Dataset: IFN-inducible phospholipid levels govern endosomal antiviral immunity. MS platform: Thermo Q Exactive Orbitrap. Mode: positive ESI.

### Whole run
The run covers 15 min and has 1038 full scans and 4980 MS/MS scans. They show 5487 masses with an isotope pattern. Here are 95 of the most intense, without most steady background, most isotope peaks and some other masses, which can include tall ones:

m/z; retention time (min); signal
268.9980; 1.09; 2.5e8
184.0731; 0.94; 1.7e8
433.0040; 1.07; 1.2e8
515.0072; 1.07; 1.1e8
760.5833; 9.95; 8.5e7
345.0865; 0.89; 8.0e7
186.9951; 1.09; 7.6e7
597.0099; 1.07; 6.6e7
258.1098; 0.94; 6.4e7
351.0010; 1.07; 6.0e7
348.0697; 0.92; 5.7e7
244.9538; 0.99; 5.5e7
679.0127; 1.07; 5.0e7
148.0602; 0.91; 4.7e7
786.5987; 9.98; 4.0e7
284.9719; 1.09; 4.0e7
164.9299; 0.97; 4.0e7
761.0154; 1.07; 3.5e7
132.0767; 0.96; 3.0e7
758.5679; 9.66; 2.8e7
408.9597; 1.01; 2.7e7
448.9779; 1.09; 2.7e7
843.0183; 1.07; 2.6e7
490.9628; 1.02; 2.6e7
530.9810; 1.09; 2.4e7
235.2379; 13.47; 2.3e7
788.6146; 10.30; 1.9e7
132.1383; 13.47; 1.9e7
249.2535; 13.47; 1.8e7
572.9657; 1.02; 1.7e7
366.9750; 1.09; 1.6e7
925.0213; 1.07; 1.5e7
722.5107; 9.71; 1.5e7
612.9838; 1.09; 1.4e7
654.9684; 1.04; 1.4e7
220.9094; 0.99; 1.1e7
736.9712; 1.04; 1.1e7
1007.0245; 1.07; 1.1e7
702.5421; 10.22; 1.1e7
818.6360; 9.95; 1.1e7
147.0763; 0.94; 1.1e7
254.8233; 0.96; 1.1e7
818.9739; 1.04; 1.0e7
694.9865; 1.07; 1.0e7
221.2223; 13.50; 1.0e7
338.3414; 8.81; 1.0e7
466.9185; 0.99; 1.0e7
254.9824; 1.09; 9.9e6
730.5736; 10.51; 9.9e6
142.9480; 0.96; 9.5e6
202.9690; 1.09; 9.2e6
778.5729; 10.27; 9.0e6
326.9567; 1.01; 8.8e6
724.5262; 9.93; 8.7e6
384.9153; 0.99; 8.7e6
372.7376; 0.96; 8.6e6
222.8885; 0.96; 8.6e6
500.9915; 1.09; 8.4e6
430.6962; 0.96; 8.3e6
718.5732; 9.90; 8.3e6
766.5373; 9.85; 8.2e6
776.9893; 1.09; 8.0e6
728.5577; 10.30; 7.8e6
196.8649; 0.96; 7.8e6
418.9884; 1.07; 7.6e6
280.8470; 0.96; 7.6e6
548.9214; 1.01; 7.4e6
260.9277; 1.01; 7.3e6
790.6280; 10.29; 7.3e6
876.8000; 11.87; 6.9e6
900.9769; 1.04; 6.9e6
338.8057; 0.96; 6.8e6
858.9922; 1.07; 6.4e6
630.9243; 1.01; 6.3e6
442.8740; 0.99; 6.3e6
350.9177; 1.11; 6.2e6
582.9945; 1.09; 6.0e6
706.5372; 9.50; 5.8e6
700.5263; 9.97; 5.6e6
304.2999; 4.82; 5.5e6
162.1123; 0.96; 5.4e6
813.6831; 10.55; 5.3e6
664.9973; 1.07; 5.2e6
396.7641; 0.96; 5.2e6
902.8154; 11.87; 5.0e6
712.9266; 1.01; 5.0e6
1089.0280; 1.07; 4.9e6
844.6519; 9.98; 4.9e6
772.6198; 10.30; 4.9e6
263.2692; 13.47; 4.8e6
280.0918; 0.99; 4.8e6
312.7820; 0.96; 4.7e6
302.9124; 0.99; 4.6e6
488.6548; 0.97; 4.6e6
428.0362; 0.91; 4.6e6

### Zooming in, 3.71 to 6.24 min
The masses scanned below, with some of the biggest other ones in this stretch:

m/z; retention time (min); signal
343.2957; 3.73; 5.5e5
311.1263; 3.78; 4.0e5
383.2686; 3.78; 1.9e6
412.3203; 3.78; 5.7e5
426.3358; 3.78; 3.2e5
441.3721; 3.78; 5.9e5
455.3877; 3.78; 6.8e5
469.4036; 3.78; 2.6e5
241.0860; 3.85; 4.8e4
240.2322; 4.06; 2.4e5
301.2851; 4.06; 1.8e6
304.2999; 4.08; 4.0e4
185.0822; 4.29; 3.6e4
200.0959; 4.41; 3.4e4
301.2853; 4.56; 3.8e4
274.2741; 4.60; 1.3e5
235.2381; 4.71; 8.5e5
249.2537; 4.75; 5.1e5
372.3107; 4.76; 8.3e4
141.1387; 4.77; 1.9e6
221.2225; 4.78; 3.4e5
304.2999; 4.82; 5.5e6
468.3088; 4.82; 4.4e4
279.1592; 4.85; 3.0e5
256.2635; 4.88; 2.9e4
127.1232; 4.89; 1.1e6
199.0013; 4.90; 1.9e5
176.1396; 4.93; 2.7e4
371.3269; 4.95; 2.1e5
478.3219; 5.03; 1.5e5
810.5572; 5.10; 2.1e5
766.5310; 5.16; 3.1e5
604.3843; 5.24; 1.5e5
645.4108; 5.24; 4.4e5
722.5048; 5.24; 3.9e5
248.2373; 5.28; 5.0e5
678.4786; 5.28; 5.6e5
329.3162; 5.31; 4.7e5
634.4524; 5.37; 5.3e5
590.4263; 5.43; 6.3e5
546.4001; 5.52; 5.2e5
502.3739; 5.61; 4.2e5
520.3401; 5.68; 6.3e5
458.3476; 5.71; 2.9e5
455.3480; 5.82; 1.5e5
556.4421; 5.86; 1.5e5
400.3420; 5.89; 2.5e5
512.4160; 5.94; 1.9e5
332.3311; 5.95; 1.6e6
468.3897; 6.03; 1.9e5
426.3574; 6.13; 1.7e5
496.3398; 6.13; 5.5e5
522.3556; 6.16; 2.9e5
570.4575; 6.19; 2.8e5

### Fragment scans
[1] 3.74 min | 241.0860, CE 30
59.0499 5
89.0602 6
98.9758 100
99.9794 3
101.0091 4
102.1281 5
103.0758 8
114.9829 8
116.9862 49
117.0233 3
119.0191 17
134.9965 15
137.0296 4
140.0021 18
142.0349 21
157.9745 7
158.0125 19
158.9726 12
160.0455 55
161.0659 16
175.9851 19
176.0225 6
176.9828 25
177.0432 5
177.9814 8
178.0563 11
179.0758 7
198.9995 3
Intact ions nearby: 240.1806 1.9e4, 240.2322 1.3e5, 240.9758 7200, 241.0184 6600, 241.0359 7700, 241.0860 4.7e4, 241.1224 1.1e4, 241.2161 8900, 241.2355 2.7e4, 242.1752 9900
Fragments with one fitting formula: 103.0758 C5H11O2+, 89.0602 C4H9O2+. The spectrum may be mixed.

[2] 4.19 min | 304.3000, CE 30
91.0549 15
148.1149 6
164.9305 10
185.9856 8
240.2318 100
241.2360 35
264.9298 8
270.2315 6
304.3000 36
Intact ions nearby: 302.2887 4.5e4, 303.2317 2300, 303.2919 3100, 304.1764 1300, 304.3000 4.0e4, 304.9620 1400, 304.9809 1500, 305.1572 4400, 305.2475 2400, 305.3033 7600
Composition C21H38N+; not identified further. This scan alone may not settle the call. Much of the strong signal is not assigned to this ion.

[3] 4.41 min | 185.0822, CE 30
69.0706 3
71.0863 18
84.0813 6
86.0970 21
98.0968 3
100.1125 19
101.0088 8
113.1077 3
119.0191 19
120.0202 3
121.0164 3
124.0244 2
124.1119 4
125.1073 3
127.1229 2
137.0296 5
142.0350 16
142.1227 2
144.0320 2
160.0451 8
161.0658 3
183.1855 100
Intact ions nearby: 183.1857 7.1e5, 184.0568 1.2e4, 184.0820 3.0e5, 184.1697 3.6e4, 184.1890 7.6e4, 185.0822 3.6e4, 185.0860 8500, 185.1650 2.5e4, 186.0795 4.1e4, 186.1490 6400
Fragments with one fitting formula: 71.0863 C5H11+. The spectrum may be mixed.

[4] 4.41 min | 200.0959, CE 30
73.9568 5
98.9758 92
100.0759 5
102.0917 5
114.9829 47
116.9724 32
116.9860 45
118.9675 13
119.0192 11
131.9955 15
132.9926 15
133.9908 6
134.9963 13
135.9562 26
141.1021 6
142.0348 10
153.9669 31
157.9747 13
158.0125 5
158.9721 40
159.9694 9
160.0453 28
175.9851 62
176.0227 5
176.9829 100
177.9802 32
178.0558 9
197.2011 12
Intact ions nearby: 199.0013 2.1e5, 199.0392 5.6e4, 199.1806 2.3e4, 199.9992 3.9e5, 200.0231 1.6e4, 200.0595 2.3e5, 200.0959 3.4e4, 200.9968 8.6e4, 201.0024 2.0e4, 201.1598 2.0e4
Unknown. The spectrum may be mixed.

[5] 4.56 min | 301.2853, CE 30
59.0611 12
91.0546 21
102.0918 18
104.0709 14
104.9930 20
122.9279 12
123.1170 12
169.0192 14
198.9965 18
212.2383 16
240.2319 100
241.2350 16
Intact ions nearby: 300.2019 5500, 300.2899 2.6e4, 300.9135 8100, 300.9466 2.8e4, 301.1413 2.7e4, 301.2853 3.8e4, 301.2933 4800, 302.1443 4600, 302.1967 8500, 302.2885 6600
Composition C17H37N2O2+; not identified further. This scan alone may not settle the call. The spectrum may be mixed.

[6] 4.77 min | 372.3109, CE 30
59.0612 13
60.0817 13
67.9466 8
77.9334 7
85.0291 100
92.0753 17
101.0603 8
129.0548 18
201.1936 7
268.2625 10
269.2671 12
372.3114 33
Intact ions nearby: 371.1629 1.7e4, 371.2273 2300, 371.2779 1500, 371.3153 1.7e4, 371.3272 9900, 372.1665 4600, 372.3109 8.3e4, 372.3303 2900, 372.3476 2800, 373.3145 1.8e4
Ion formula probably C21H42NO4+.
Assigned peaks:
372.3114 = C21H42NO4+ (precursor)
129.0548 = C6H9O3+
101.0603 = C5H9O2+
85.0291 = C4H5O2+
60.0817 = C3H10N+

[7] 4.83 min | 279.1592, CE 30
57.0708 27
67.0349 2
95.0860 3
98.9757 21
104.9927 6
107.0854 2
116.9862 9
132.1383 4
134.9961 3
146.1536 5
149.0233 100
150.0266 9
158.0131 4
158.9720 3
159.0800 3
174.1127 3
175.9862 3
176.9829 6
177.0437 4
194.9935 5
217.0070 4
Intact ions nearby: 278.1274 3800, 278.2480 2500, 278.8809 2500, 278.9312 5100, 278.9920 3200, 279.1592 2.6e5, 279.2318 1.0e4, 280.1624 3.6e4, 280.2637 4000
[M+H]+ of C16H22O4; best candidate, uncertain: MEHP, CCCCC(CC)COC(=O)c1ccccc1C(=O)O.
Candidates for C16H22O4 [M+H]+, with the chance of each:
MEHP, CCCCC(CC)COC(=O)c1ccccc1C(=O)O, p=54%
Dibutyl phthalate, CCCCOC(=O)c1ccccc1C(=O)OCCCC, p=8%
Octyl hydrogen phthalate, CCCCCCCCOC(=O)c1ccccc1C(=O)O, p=6%
Diisobutyl phthalate, CC(C)COC(=O)c1ccccc1C(=O)OCC(C)C, p=4%
none of these, p=28%
Assigned peaks:
149.0233 = C8H5O3+
57.0708 = C4H9+

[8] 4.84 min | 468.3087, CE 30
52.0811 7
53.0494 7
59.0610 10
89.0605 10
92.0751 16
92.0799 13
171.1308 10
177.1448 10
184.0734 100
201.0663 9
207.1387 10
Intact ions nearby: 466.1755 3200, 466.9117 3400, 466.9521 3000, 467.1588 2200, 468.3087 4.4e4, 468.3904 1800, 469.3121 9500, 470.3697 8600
Ion formula probably C22H47NO7P+. Class: Glycerophospholipids.
Assigned peaks:
207.1387 = C13H19O2+
184.0734 = C5H15NO4P+
89.0605 = C4H9O2+

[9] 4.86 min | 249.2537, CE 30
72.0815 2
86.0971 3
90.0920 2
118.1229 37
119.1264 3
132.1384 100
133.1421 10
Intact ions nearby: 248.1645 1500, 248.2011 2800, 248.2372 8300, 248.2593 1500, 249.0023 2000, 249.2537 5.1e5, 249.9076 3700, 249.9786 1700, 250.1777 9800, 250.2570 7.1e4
Fragments with one fitting formula: 132.1384 C7H18NO+, 118.1229 C6H16NO+.

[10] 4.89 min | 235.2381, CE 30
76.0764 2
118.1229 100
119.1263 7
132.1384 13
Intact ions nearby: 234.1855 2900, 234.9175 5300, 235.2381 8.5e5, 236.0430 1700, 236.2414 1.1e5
Ion formula probably C12H31N2O2+. This spectrum alone may not be enough to confirm it.
Assigned peaks:
132.1384 = C7H18NO+
118.1229 = C6H16NO+

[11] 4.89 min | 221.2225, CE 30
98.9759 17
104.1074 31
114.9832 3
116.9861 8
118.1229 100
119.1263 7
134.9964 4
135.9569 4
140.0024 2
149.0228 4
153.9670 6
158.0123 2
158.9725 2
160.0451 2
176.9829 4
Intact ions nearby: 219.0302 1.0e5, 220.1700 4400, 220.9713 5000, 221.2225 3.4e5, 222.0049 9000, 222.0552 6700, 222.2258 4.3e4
Fragments with one fitting formula: 118.1229 C6H16NO+, 104.1074 C5H14NO+. Often a marker: 104.1074 (choline); isomers are possible.

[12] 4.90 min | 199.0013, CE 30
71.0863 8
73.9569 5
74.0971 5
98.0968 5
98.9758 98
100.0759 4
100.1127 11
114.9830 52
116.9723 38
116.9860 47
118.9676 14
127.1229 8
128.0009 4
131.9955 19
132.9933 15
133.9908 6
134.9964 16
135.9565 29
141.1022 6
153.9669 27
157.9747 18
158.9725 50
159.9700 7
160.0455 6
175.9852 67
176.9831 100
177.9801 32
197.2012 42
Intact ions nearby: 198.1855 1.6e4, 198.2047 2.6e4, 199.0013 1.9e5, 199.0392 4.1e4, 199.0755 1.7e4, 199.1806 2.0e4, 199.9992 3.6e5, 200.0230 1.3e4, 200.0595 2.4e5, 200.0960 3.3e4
Reads as inorganic or metal-containing ion.

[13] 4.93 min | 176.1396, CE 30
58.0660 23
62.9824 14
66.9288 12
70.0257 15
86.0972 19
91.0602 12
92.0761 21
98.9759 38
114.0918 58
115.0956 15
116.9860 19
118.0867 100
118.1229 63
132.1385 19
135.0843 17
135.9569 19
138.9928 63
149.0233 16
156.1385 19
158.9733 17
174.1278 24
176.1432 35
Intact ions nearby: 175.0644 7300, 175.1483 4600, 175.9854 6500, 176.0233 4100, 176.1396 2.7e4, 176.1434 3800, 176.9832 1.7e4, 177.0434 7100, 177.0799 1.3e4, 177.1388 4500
Fragments with one fitting formula: 132.1385 C7H18NO+, 118.1229 C6H16NO+, 118.0867 C5H12NO2+, 114.0918 C6H12NO+, 86.0972 C5H12N+. Often a marker: 86.0972 (leucine or isoleucine immonium); isomers are possible.

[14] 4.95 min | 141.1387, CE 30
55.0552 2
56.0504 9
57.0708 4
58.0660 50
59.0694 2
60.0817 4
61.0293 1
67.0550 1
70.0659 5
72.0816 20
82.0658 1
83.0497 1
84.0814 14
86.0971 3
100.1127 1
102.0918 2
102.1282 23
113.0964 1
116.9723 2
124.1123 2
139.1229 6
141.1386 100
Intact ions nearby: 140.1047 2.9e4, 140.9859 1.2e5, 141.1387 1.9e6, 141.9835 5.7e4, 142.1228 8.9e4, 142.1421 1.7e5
Ion C8H17N2+, likely [M+H]+ of C8H16N2; structure open.
Assigned peaks:
141.1386 = C8H17N2+ (precursor)
102.1282 = C6H16N+ loss of C2HN
86.0971 = C5H12N+ loss of C3H5N
84.0814 = C5H10N+ loss of C3H7N
72.0816 = C4H10N+ loss of C4H7N
70.0659 = C4H8N+ loss of C4H9N
60.0817 = C3H10N+ loss of C5H7N
58.0660 = C3H8N+ loss of C5H9N
57.0708 = C4H9+ loss of C4H8N2
56.0504 = C3H6N+ loss of C5H11N

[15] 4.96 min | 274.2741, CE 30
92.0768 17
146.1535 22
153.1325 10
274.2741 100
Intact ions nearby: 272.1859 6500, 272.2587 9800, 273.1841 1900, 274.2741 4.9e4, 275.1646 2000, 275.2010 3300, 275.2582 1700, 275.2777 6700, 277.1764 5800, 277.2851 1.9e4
Ion formula probably C16H36NO2+.

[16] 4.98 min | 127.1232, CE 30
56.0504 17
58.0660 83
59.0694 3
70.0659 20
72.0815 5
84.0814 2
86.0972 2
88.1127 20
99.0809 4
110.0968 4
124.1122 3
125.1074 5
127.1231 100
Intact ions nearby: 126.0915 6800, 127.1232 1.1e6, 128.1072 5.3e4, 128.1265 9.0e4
Ion C7H15N2+, likely [M+H]+ of C7H14N2; structure open.
Assigned peaks:
127.1231 = C7H15N2+ (precursor)
110.0968 = C7H12N+ loss of NH3
88.1127 = C5H14N+ loss of C2HN
72.0815 = C4H10N+ loss of C3H5N
70.0659 = C4H8N+ loss of C3H7N
58.0660 = C3H8N+ loss of C4H7N
56.0504 = C3H6N+ loss of C4H9N

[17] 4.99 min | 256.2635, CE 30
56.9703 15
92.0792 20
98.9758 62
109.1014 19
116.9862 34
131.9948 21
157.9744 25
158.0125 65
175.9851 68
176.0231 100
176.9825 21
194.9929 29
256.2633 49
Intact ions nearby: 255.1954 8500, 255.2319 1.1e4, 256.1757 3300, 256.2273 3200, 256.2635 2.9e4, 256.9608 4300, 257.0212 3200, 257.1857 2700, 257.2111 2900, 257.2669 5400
Ion formula probably C16H34NO+. Another ion of the same compound would help confirm this. Much of the strong signal is not assigned to this ion.

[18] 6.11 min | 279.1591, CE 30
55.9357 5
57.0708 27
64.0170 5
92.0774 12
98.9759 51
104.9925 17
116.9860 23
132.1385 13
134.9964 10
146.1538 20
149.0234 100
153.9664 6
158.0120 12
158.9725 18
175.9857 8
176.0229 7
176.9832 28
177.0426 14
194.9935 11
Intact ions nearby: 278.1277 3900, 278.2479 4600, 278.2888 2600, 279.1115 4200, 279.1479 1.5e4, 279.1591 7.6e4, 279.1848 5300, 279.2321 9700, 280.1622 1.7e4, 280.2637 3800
Composition C16H23O4+; not identified further. This scan alone may not settle the call. Much of the strong signal is not assigned to this ion.

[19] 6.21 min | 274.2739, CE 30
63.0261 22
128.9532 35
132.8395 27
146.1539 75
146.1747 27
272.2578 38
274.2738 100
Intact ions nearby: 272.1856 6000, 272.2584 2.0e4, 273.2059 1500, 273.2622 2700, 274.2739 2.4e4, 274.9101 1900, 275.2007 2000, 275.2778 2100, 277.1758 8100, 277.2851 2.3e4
Composition C16H36NO2+; not identified further.

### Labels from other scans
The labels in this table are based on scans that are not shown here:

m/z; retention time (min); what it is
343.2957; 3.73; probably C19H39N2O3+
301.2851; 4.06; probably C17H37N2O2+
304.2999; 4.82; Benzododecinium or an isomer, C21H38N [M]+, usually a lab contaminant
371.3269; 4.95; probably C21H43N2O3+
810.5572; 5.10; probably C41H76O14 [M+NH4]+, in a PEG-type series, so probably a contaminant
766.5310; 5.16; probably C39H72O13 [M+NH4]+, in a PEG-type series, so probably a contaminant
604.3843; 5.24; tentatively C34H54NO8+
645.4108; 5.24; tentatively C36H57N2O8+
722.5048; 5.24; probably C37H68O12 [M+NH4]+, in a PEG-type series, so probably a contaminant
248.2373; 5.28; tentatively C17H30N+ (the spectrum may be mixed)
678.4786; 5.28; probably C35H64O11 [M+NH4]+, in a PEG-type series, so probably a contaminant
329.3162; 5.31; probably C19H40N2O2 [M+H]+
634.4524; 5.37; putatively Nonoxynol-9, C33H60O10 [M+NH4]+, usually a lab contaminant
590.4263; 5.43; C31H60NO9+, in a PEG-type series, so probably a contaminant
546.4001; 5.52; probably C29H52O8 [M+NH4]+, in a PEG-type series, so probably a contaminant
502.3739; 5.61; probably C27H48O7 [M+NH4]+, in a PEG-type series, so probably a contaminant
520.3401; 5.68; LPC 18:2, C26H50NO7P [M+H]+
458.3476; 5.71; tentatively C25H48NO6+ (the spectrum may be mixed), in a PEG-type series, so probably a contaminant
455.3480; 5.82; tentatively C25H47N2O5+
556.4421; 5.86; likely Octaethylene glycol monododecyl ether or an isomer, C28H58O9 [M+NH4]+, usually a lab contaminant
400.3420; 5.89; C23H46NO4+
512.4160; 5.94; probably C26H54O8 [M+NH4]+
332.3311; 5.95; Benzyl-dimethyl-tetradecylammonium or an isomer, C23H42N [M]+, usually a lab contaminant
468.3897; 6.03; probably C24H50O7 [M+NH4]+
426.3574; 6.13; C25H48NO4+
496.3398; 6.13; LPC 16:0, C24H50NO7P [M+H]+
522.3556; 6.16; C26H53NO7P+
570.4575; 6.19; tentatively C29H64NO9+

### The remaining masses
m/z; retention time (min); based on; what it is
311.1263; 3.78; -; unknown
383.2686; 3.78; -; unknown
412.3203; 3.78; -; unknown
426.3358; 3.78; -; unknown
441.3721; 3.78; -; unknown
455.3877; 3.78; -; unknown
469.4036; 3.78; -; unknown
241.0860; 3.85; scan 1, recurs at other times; unknown (perhaps background, or a peak's tail)
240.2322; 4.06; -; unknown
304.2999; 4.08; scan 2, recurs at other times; probably C21H38N+ (the spectrum may be mixed) (perhaps background, or a peak's tail)
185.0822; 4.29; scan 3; unknown
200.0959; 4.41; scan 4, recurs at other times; unknown (perhaps background, or a peak's tail)
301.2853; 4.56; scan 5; probably C17H37N2O2+ (the spectrum may be mixed)
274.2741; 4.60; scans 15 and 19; tentatively C16H36NO2+
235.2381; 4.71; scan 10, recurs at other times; tentatively C12H31N2O2+ (perhaps background, or a peak's tail)
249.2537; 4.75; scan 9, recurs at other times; unknown (perhaps background, or a peak's tail)
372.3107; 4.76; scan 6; tentatively C21H42NO4+
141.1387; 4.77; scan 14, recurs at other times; probably C8H16N2 [M+H]+ (perhaps background, or a peak's tail)
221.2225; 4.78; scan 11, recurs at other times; unknown (perhaps background, or a peak's tail)
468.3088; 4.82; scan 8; tentatively C22H47NO7P+
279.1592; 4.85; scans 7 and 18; tentatively MEHP, C16H22O4 [M+H]+, usually a lab contaminant
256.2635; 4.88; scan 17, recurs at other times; tentatively C16H34NO+ (the spectrum may be mixed) (perhaps background, or a peak's tail)
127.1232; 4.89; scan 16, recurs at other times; probably C7H14N2 [M+H]+ (perhaps background, or a peak's tail)
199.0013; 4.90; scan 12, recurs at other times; probably an inorganic or metal-containing ion (perhaps background, or a peak's tail)
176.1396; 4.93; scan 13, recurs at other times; unknown (perhaps background, or a peak's tail)
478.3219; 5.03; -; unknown